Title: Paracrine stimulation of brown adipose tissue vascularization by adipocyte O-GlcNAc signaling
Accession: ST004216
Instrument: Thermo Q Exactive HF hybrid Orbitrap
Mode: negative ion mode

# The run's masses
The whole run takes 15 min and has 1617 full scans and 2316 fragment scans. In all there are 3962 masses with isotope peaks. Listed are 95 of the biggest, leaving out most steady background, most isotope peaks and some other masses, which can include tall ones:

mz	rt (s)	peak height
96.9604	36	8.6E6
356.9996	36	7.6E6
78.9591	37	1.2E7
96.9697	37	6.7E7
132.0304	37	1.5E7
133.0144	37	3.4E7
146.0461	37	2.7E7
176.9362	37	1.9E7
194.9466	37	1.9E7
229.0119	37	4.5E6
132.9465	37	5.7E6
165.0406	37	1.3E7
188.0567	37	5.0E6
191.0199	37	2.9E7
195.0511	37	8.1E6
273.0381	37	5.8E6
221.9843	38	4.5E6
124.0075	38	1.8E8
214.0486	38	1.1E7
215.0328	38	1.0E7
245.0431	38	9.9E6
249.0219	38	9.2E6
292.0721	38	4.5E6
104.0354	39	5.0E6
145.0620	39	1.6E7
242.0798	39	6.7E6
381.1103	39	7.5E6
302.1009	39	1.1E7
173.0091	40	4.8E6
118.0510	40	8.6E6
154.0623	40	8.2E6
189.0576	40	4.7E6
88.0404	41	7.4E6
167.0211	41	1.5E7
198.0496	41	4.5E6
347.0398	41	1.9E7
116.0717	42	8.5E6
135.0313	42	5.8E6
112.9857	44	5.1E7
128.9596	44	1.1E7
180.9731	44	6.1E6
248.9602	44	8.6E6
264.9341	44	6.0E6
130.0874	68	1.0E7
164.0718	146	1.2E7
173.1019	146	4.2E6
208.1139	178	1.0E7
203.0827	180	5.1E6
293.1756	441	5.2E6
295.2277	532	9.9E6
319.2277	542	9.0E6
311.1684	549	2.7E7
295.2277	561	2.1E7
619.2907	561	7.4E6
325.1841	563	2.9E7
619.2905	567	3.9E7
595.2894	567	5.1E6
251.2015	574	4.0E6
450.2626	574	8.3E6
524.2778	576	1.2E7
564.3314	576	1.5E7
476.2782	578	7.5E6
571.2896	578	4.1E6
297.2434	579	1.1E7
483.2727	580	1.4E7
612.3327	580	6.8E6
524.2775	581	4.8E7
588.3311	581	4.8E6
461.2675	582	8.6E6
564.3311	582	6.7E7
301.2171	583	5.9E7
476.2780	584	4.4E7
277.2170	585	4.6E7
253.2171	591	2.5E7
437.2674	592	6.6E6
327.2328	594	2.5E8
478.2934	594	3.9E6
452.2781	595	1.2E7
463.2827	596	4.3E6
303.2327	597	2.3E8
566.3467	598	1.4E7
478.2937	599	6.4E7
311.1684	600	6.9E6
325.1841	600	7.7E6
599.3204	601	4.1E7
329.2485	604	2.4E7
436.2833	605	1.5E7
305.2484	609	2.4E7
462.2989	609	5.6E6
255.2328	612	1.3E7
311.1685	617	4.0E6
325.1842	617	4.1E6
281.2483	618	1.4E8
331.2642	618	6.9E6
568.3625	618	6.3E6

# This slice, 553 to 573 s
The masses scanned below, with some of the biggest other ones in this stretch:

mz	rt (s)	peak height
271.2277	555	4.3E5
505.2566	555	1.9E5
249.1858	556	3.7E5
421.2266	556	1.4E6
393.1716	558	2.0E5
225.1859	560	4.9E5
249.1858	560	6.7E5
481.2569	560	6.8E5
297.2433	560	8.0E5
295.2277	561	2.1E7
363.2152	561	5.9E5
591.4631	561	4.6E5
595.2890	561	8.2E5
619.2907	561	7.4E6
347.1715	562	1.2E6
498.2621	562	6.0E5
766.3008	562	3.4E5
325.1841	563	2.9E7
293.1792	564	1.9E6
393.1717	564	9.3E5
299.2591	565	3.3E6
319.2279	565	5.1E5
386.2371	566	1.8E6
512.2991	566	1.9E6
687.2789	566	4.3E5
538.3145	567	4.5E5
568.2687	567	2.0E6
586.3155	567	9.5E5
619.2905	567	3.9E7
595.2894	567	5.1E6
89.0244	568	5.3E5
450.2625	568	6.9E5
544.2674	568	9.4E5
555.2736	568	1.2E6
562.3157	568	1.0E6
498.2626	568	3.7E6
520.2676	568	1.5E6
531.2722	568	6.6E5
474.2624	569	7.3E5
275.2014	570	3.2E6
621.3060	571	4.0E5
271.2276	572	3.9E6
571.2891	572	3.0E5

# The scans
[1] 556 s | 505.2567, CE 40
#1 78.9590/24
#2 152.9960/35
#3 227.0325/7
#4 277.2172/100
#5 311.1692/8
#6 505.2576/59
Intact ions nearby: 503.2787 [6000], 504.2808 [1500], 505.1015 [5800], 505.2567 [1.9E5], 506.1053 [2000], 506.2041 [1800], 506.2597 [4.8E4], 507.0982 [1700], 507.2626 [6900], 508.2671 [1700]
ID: Lipid: LPG 18:3 (C24H43O9P, [M-H]-). Double-bond position and branching are not determined.
Peaks: 78.9590: O3P- | 152.9960: C3H6O5P- | 227.0325: C6H12O7P- | 277.2172: C18H29O2- | 505.2576: precursor

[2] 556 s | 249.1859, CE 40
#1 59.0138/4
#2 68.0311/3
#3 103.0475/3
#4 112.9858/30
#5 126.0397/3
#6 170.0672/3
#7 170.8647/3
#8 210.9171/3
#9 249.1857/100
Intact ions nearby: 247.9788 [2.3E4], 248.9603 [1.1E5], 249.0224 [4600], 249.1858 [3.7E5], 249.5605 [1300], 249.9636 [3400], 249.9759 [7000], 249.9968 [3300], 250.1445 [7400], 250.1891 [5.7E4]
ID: Ion formula C16H25O2-; adduct and structure open. This scan alone may not settle the call.

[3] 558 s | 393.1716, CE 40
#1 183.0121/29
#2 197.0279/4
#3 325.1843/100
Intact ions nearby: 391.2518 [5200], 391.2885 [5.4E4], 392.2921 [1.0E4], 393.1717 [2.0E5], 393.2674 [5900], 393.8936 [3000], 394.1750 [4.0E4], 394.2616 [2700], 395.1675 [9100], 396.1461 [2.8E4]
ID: Tentatively 4-dodecan-6-ylbenzenesulfonic acid, CCCCCCC(CCCCC)c1ccc(S(=O)(=O)O)cc1 or a related isomer (C18H30O3S, [M-H+HCOONa]-). Estimated probability 0.51. Likely class: Benzene and substituted derivatives. This ion alone may not settle the call.
Peaks: 183.0121: C8H7O3S- | 197.0279: C9H9O3S- | 325.1843: C18H29O3S- (loss of CHNaO2)

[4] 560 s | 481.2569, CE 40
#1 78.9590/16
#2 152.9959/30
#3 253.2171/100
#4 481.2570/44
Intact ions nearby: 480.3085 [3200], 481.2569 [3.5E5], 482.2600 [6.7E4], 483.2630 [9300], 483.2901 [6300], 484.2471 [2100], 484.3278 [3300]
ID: lysophosphatidylglycerol; LPG 16:1; C22H43O9P; [M-H]-.
Peaks: 78.9590: O3P- | 152.9959: C3H6O5P- | 253.2171: C16H29O2- | 481.2570: precursor

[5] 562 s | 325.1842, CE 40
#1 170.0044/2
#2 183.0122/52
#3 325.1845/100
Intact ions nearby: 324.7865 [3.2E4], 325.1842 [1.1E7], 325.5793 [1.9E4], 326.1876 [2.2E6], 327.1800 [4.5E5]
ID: Ion formula C18H29O3S-; adduct and structure open. Estimated probability 1.00. Likely class: Benzene and substituted derivatives.
Peaks: 183.0122: C8H7O3S- | 325.1845: precursor

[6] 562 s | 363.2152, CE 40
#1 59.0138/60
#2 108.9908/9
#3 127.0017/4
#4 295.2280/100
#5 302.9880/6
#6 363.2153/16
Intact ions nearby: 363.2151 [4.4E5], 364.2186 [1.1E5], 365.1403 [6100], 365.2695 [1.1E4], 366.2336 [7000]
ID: Ion formula C19H32NaO5-; adduct and structure open. This ion alone may not settle the call. Estimated probability 0.96.
Peaks: 59.0138: C2H3O2- | 108.9908: C3H2NaO3- | 127.0017: C3H4NaO4- | 295.2280: C18H31O3- (loss of CHNaO2) | 363.2153: precursor

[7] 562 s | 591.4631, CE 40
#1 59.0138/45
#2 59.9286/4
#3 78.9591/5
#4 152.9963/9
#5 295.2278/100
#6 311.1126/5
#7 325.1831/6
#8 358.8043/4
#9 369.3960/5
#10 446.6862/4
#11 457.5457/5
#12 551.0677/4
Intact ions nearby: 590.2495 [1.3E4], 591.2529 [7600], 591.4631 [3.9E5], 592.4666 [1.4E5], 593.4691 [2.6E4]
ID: Ion formula C36H63O6-; adduct and structure open. Estimated probability 0.98. Likely class: Fatty Acyls. This ion alone may not settle the call.
Peaks: 59.0138: C2H3O2- | 295.2278: C18H31O3- | 325.1831: C21H25O3-

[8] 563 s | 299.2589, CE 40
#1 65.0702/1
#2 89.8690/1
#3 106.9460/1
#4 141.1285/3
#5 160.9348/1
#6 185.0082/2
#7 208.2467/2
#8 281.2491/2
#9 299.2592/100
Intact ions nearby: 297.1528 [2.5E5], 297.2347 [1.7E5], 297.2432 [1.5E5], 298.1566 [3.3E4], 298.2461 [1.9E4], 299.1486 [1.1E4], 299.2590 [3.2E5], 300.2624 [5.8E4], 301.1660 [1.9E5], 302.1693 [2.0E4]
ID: Ion formula C18H35O3-; adduct and structure open.

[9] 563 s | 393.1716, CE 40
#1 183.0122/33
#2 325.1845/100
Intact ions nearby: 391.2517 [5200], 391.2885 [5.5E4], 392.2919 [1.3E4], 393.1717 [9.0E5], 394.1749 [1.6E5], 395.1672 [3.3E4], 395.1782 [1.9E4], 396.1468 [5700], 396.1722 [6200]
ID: Likely formula C18H30O3S ([M-H+HCOONa]-, ion C19H30NaO5S-). Estimated probability 0.93. Likely class: Benzene and substituted derivatives. This ion alone may not settle the call.
Peaks: 183.0122: C8H7O3S- | 325.1845: C18H29O3S- (loss of CHNaO2)

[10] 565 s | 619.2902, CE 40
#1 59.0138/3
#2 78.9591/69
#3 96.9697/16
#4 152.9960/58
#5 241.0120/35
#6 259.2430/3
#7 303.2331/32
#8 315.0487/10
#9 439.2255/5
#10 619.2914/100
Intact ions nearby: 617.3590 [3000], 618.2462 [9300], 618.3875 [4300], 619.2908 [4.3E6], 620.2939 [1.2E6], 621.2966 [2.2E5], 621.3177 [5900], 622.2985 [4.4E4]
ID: [M-H]- of LPI 20:4, C29H49O12P (rule-based lipid annotation). The chain is known only by its carbons and double bonds.
Peaks: 59.0138: C2H3O2- | 78.9591: O3P- | 96.9697: H2O4P- | 152.9960: C3H6O5P- | 241.0120: C6H10O8P- | 259.2430: C19H31- | 303.2331: C20H31O2- | 315.0487: C9H16O10P- | 439.2255: C23H36O6P- | 619.2914: precursor

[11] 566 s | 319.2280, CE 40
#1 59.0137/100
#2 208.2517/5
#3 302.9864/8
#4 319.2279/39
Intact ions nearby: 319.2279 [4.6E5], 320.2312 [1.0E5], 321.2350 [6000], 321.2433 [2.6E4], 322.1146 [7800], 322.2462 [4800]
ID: Likely formula C20H32O3 ([M-H]-, ion C20H31O3-). Estimated probability 0.95.
Peaks: 59.0137: C2H3O2- | 319.2279: precursor

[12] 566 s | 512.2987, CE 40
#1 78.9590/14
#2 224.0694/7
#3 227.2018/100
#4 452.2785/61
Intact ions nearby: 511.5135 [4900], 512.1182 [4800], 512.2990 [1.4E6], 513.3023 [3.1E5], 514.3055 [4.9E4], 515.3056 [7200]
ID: Level 3: LPC 14:0 | C22H46NO7P | [M+HCOO]-. Branching and the place of the chain on the backbone are not determined.
Peaks: 78.9590: O3P- | 224.0694: C7H15NO5P- | 227.2018: C14H27O2- | 452.2785: C21H43NO7P- (loss of C2H4O2)

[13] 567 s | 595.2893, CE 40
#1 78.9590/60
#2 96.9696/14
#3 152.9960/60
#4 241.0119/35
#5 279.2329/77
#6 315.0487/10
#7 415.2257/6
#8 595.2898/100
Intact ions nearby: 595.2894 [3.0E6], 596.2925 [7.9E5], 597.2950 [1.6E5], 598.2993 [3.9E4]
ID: LPI 18:2, C27H49O12P, [M-H]-; lysophosphatidylinositol by its class-specific fragments. Double-bond position and branching are not determined.
Peaks: 78.9590: O3P- | 96.9696: H2O4P- | 152.9960: C3H6O5P- | 241.0119: C6H10O8P- | 279.2329: C18H31O2- | 315.0487: C9H16O10P- | 415.2257: C21H36O6P- | 595.2898: precursor

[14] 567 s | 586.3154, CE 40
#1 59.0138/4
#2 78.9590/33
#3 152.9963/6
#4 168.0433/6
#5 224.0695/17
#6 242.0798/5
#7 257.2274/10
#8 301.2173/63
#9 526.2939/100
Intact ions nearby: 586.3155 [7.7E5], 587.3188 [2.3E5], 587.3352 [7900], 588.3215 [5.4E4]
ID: Level 3: LPC 20:5 | C28H48NO7P | [M+HCOO]-.
Peaks: 59.0138: C2H3O2- | 78.9590: O3P- | 152.9963: C3H6O5P- | 168.0433: C4H11NO4P- | 224.0695: C7H15NO5P- | 242.0798: C7H17NO6P- | 257.2274: C19H29- | 301.2173: C20H29O2- | 526.2939: C27H45NO7P- (loss of C2H4O2)

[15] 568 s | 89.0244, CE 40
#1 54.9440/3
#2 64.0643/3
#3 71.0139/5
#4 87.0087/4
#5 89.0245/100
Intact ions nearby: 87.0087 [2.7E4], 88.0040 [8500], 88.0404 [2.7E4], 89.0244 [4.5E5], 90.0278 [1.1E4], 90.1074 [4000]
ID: Tentatively Dihydroxyacetone, O=C(CO)CO or a related isomer (C3H6O3, [M-H]-).

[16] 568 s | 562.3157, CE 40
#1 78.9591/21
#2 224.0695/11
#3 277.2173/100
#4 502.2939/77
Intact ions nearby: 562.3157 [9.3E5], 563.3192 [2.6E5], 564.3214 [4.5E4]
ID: lysophosphatidylcholine; LPC 18:3; C26H48NO7P; [M+HCOO]-.
Peaks: 78.9591: O3P- | 224.0695: C7H15NO5P- | 277.2173: C18H29O2- | 502.2939: C25H45NO7P- (loss of C2H4O2)

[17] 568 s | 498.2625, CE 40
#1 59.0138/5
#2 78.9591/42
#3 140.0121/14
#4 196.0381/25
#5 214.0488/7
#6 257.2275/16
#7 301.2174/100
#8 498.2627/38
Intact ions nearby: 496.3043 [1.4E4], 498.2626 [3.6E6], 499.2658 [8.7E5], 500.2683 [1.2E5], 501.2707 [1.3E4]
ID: LPE 20:5, C25H42NO7P, [M-H]-; lysophosphatidylethanolamine by its class-specific fragments. The chain is known only by its carbons and double bonds.
Peaks: 59.0138: C2H3O2- | 78.9591: O3P- | 140.0121: C2H7NO4P- | 196.0381: C5H11NO5P- | 214.0488: C5H13NO6P- | 257.2275: C19H29- | 301.2174: C20H29O2- | 498.2627: precursor

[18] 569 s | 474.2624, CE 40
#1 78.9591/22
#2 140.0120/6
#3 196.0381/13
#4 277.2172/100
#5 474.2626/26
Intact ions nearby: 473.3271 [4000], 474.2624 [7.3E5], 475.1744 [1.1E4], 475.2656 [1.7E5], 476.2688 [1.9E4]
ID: lysophosphatidylethanolamine; LPE 18:3; C23H42NO7P; [M-H]-. Double-bond position and branching are not determined.
Peaks: 78.9591: O3P- | 140.0120: C2H7NO4P- | 196.0381: C5H11NO5P- | 277.2172: C18H29O2- | 474.2626: precursor

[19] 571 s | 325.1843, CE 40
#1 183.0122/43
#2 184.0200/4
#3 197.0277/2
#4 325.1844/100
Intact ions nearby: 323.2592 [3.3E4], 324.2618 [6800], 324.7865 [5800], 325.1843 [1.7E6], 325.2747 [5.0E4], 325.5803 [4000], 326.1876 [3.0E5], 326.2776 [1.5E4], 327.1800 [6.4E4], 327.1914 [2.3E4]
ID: Appears at about the same time as scan 9, and the two masses fit one molecule, C18H30O3S, as [M-H+HCOONa]- there and [M-H]- here. Tentatively 4-dodecan-6-ylbenzenesulfonic acid, CCCCCCC(CCCCC)c1ccc(S(=O)(=O)O)cc1 or a related isomer (C18H30O3S, [M-H]-). Estimated probability 0.52. Likely class: Benzene and substituted derivatives.
Peaks: 183.0122: C8H7O3S- | 197.0277: C9H9O3S- | 325.1844: precursor

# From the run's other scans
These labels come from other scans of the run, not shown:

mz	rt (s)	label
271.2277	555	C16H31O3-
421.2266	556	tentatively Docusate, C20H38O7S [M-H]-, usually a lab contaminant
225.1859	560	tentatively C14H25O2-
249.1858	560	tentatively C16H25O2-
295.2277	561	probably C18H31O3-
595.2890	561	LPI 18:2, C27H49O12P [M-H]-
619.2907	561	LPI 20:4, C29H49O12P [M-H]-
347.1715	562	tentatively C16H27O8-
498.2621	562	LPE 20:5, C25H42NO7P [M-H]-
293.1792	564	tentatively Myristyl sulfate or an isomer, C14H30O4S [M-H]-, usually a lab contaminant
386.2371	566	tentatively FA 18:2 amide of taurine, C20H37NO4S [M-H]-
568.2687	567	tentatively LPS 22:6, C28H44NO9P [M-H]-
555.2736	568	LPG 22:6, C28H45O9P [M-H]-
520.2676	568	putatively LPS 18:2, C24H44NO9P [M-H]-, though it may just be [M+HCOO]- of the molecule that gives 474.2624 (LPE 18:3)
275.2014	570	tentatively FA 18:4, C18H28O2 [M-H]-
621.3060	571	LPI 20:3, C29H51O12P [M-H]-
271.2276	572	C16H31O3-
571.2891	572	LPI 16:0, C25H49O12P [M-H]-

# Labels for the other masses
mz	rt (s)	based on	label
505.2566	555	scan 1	LPG 18:3, C24H43O9P [M-H]-
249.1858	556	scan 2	probably C16H25O2-
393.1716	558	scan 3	tentatively 4-dodecan-6-ylbenzenesulfonic acid or an isomer, C18H30O3S [M-H+HCOONa]-, usually a lab contaminant
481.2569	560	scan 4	LPG 16:1, C22H43O9P [M-H]-
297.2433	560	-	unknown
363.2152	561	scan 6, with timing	probably [M-H+HCOONa]- of the molecule that gives 295.2277 (C18H32O3)
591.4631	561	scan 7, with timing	probably [2M-H]- of the molecule that gives 295.2277 (C18H32O3)
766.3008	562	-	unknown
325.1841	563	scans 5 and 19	tentatively 4-dodecan-6-ylbenzenesulfonic acid or an isomer, C18H30O3S [M-H]-, usually a lab contaminant
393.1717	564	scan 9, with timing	probably [M-H+HCOONa]- of the molecule that gives 325.1841 (tentatively 4-dodecan-6-ylbenzenesulfonic acid or an isomer), usually a lab contaminant
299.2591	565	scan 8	probably C18H35O3-
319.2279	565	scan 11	probably C20H32O3 [M-H]-
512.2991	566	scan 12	LPC 14:0, C22H46NO7P [M+HCOO]-
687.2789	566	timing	probably [M-H+HCOONa]- of the molecule that gives 619.2905 (LPI 20:4)
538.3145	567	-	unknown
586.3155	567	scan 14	LPC 20:5, C28H48NO7P [M+HCOO]-
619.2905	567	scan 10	LPI 20:4, C29H49O12P [M-H]-
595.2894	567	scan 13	LPI 18:2, C27H49O12P [M-H]-
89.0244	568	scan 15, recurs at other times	tentatively Dihydroxyacetone or an isomer, C3H6O3 [M-H]- (perhaps background, or a peak's tail)
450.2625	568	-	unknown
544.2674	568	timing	probably [M+HCOO]- of the molecule that gives 498.2626 (LPE 20:5)
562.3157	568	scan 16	LPC 18:3, C26H48NO7P [M+HCOO]-
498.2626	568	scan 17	LPE 20:5, C25H42NO7P [M-H]-
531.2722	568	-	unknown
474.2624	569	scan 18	LPE 18:3, C23H42NO7P [M-H]-

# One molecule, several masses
- At 561 s, 3 masses probably come from one molecule, C18H32O3: 295.2277 [M-H]-, 363.2152 [M-H+HCOONa]- and 591.4631 [2M-H]-.
- At 563 s, 2 masses probably come from one molecule, tentatively 4-dodecan-6-ylbenzenesulfonic acid or an isomer (C18H30O3S), usually a lab contaminant: 325.1841 [M-H]- and 393.1717 [M-H+HCOONa]-.
- At 567 s, 2 masses probably come from one molecule, LPI 20:4 (C29H49O12P): 619.2905 [M-H]- and 687.2789 [M-H+HCOONa]-.
- At 568 s, 2 masses probably come from one molecule, LPE 20:5 (C25H42NO7P): 498.2626 [M-H]- and 544.2674 [M+HCOO]-.